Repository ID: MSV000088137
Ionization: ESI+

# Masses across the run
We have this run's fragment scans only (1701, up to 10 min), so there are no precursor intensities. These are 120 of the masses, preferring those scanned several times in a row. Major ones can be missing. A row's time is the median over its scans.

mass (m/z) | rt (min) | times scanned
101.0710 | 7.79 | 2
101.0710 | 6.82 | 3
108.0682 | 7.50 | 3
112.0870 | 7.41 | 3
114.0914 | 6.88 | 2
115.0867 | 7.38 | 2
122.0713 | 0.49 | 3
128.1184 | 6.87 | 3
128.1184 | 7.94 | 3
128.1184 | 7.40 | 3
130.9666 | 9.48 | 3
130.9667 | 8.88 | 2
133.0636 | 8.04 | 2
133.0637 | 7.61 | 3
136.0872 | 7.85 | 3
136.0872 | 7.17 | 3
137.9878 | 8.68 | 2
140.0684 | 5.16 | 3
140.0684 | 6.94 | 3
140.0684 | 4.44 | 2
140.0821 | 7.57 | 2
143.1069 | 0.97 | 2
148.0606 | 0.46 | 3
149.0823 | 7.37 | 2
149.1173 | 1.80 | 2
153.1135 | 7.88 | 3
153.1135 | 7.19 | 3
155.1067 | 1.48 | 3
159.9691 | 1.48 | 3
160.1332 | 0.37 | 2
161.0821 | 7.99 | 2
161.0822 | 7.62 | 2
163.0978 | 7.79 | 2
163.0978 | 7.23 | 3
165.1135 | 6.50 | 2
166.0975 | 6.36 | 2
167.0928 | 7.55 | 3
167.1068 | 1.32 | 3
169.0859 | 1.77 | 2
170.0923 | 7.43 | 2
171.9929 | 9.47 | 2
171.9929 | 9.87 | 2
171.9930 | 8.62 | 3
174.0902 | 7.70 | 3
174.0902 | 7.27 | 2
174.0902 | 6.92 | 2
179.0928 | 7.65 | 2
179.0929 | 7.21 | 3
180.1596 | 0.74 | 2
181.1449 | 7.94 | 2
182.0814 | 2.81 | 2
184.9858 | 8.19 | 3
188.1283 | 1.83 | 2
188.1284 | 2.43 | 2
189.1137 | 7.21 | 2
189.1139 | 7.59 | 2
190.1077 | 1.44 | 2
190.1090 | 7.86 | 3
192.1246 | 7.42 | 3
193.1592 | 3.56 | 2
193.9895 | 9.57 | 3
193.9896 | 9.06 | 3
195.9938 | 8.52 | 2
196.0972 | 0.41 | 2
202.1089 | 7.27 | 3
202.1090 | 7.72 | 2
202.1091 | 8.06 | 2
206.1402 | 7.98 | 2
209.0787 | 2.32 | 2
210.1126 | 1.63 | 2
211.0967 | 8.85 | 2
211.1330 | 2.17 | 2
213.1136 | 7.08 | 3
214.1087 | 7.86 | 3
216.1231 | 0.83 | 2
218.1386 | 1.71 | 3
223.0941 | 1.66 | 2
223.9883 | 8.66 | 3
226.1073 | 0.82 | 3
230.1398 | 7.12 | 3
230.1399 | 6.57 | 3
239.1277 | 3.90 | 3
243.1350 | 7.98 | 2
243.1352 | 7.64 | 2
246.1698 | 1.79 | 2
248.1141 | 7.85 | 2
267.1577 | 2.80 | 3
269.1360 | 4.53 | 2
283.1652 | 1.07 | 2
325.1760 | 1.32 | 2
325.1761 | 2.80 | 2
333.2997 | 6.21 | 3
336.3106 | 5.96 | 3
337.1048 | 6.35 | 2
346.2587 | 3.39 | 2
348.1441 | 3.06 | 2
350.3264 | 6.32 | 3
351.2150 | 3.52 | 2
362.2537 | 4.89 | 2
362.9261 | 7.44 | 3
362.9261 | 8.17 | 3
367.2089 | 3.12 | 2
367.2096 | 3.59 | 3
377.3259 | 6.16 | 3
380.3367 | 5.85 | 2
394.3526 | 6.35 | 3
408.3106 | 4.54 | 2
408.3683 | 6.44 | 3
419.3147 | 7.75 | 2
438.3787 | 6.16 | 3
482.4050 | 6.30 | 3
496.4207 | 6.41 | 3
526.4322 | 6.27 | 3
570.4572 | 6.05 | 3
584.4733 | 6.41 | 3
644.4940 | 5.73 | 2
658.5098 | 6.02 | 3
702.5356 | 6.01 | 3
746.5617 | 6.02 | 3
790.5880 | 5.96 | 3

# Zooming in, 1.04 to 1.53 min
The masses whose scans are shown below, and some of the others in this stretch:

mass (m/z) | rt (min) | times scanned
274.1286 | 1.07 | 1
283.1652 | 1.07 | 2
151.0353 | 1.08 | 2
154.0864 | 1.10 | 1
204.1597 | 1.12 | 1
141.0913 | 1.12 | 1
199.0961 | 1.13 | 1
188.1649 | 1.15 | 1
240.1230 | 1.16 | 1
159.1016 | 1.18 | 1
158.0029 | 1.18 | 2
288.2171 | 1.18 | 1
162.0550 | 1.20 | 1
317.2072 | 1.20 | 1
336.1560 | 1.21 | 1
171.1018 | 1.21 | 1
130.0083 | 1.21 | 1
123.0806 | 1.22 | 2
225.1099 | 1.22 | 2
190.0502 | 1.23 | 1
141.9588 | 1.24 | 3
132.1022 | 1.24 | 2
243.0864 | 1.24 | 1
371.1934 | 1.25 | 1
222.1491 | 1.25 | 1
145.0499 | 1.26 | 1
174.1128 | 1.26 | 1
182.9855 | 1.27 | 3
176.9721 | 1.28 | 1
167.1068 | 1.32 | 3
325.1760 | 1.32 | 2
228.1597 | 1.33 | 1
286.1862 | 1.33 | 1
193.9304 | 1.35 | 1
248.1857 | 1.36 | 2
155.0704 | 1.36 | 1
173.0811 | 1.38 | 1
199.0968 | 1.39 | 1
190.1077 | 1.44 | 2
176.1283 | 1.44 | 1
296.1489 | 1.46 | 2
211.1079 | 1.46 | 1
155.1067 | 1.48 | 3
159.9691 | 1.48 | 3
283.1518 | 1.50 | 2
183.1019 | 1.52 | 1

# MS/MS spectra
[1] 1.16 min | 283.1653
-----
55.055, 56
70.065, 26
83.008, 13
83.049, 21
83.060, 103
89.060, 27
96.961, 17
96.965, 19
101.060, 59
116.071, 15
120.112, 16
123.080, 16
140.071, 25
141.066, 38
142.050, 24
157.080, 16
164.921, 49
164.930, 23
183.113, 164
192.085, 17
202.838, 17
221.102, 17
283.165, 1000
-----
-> Assigned product ions: 183.113 C9H15N2O2+, 101.060 C5H9O2+, 83.060 C4H7N2+. Tentative composition C14H23N2O4+. Confidence 0.64.

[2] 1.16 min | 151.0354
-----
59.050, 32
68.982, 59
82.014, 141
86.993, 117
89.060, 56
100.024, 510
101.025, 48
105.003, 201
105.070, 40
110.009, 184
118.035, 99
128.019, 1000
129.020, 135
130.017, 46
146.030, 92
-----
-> Likely magnesium adduct ion: MgC5H7N2O2+. Confidence 0.79.

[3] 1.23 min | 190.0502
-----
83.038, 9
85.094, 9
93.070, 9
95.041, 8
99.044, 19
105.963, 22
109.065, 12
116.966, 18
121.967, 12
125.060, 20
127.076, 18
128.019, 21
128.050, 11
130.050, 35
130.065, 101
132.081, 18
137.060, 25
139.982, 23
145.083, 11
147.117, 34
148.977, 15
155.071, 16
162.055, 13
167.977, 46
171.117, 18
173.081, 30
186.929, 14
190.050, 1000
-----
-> Neutral losses: CO to 162.055. Composition C10H8NO3+; not identified further. This scan alone may not settle the call.

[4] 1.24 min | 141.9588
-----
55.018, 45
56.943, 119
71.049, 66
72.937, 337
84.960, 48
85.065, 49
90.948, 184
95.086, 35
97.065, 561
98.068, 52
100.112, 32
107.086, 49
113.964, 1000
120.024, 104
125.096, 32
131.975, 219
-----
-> Likely iron adduct ion: FeC3H4NO2+. Confidence 0.97.

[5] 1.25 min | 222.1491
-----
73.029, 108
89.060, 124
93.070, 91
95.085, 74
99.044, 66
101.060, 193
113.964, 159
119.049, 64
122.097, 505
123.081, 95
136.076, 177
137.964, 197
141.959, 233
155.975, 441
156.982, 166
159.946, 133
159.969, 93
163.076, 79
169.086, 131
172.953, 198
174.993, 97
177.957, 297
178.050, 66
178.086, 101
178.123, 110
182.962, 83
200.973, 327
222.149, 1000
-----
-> Neutral losses: C3H9N to 163.076. Assigned product ions: 122.097 C8H12N+, 101.060 C5H9O2+. Composition C13H20NO2+; not identified further.

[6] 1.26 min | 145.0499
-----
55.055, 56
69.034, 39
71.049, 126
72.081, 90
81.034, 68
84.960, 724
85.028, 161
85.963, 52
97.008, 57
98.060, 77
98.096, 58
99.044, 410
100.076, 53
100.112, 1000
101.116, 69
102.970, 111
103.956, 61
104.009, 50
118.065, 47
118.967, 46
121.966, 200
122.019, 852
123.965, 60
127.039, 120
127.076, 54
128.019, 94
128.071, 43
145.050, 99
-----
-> Neutral losses: H2O to 127.039, CH2O2 to 99.044, C2H4O2 to 85.028, C2H2O3 to 71.049. Composition C6H9O4+; not identified further. Much of the strong signal is not assigned to this ion.

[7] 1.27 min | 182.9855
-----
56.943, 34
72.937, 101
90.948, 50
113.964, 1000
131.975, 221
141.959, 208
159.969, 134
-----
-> Reads as inorganic or metal-containing ion. Confidence 0.80.

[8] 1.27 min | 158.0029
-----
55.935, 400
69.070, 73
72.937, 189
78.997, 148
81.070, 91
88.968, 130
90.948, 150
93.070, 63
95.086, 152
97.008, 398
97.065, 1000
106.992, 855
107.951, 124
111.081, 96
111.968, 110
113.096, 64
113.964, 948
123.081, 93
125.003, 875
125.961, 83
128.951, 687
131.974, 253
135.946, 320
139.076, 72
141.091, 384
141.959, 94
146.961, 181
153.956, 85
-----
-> Likely iron adduct ion: FeC5H10O2+. Confidence 0.97.

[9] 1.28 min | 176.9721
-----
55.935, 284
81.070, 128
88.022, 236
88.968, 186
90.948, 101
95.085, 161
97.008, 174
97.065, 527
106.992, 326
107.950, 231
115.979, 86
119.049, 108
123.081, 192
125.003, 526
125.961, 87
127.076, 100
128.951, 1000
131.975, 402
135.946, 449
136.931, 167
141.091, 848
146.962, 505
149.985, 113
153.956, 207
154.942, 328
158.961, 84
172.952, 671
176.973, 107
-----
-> Reads as inorganic or metal-containing ion. Confidence 0.80.

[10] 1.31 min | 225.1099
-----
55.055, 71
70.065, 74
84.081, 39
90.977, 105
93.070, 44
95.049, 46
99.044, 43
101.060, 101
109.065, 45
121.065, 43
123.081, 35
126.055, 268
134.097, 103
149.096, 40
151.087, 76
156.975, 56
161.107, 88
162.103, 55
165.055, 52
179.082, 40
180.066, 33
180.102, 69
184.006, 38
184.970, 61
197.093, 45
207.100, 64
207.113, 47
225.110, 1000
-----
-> Neutral losses: H2O to 207.100. By mass alone: 161.107 C10H13N2+, 151.087 C8H11N2O+, 134.097 C9H12N+, 101.060 C5H9O2+, 70.065 C4H8N+. Commonly read as 70.065 (proline immonium), though other structures fit.

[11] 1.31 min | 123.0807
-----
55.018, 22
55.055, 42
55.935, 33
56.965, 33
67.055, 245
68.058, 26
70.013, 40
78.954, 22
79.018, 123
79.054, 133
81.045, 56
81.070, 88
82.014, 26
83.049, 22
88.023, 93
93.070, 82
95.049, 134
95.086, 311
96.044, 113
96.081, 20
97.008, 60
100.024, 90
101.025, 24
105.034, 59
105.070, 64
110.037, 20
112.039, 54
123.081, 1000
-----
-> Neutral losses: CO to 95.086, C2H4 to 95.049, CH2O to 93.070, C2H2O to 81.070. Ion C8H11O+, likely [M+H]+ of C8H10O; structure open. Confidence 0.84.

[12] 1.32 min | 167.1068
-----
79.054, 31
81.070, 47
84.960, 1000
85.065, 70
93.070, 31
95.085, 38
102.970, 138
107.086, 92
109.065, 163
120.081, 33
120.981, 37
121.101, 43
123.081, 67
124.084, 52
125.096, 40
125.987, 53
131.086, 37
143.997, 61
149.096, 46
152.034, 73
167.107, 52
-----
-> Ion C10H15O2+, likely [M+H]+ of C10H14O2; structure open. Much of the strong signal is not assigned to this ion.

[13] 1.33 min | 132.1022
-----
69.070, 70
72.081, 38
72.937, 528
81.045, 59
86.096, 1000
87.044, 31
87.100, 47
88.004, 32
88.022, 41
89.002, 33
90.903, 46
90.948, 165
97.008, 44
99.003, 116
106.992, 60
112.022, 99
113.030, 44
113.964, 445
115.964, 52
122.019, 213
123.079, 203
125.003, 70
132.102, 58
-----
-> Neutral losses: CH2O2 to 86.096. Ion C6H14NO2+, likely [M+H]+ of C6H13NO2; structure open. Much of the strong signal is not assigned to this ion.

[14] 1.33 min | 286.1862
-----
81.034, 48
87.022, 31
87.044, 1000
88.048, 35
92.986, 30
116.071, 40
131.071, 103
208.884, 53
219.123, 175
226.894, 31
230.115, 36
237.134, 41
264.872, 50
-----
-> Tentative composition C11H28NO7+. Confidence 0.71.
Ranked candidates for C11H24O7 [M+NH4]+:
  COC(O)COCCOCCOCCOCCO, p=0.15
  other, p=0.85

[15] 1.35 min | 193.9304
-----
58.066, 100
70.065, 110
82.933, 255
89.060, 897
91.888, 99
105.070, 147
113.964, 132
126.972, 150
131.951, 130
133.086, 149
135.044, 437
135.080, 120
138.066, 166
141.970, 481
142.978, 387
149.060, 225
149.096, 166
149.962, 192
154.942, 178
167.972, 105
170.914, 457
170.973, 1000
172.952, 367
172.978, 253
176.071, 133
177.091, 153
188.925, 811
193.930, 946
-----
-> Reads as inorganic or metal-containing ion. Confidence 0.80.

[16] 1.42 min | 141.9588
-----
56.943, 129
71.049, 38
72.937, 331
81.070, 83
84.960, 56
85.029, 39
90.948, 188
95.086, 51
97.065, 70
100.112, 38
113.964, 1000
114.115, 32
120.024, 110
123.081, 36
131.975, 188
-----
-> Reads as inorganic or metal-containing ion. Confidence 0.80.

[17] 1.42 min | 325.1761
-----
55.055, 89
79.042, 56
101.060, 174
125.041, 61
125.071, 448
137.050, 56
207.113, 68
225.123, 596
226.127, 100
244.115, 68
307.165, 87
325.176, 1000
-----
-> Neutral losses: H2O to 307.165. Ion C16H25N2O5+, likely [M+H]+ of C16H24N2O5; structure open. This scan alone may not settle the call. Confidence 0.76.

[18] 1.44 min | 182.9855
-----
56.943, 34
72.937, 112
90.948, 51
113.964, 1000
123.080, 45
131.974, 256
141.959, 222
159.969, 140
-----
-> Reads as inorganic or metal-containing ion. Confidence 0.80.

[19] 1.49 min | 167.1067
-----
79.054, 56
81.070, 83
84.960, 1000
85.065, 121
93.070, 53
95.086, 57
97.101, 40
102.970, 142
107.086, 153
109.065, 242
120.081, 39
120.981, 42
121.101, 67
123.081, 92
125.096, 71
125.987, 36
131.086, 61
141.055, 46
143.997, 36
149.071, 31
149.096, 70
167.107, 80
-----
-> Neutral losses: C2H4O2 to 107.086. Assigned product ions: 123.081 C8H11O+, 109.065 C7H9O+, 107.086 C8H11+, 85.065 C5H9O+. Ion C10H15O2+, likely [M+H]+ of C10H14O2; structure open. Much of the strong signal is not assigned to this ion.

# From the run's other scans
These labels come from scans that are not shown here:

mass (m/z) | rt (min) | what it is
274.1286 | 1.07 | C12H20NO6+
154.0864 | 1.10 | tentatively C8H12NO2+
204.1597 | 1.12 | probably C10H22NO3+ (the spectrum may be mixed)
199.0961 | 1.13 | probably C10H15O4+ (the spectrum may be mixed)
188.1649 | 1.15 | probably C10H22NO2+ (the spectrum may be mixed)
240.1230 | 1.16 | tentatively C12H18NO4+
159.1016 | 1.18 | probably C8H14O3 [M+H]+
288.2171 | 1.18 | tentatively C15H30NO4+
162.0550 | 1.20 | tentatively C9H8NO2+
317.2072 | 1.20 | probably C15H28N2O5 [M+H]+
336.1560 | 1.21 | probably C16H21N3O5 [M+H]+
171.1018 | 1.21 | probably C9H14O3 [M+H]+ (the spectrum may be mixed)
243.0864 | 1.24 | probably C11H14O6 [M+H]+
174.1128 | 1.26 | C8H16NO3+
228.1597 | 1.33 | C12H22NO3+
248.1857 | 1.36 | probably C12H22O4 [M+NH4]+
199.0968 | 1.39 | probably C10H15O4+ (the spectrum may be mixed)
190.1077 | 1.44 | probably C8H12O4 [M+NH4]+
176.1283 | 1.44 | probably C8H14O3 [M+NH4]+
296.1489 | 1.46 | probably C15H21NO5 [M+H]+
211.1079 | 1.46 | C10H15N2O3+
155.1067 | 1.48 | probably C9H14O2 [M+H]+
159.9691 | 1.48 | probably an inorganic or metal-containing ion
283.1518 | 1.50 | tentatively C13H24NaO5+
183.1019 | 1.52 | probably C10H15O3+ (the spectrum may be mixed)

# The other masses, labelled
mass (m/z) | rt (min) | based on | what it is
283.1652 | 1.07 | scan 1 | tentatively C14H23N2O4+
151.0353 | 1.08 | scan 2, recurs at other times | probably a magnesium adduct ion (perhaps background, or a peak's tail)
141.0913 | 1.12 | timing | probably [M+H-H2O]+ of the molecule that gives 159.1016 (C8H14O3)
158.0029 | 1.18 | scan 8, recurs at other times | probably an iron adduct ion (perhaps background, or a peak's tail)
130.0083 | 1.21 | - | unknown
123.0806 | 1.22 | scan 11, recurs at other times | probably C8H10O [M+H]+ (perhaps background, or a peak's tail)
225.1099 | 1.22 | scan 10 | unknown
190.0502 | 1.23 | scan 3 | probably C10H8NO3+
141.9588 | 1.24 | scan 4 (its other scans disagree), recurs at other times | probably an iron adduct ion (perhaps background, or a peak's tail)
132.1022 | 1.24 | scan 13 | probably C6H13NO2 [M+H]+ (the spectrum may be mixed)
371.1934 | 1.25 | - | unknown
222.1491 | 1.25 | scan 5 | probably C13H20NO2+
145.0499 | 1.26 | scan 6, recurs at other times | probably C6H9O4+ (the spectrum may be mixed) (perhaps background, or a peak's tail)
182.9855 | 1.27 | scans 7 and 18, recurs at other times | probably an inorganic or metal-containing ion (perhaps background, or a peak's tail)
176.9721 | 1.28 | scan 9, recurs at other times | probably an inorganic or metal-containing ion (perhaps background, or a peak's tail)
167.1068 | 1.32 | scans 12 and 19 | probably C10H14O2 [M+H]+ (the spectrum may be mixed)
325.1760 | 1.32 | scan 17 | probably C16H24N2O5 [M+H]+
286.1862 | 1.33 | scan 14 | tentatively C11H28NO7+
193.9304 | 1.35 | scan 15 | probably an inorganic or metal-containing ion
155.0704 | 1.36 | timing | probably [M+H-H2O]+ of the molecule that gives 190.1077 (C8H12O4)
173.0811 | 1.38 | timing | probably [M+H]+ of the molecule that gives 190.1077 (C8H12O4)

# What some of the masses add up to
- At 1.18 min, 2 masses probably come from one molecule, C8H14O3: 159.1016 [M+H]+ and 141.0913 [M+H-H2O]+.
- At 1.44 min, 3 masses probably come from one molecule, C8H12O4: 190.1077 [M+NH4]+, 173.0811 [M+H]+ and 155.0704 [M+H-H2O]+.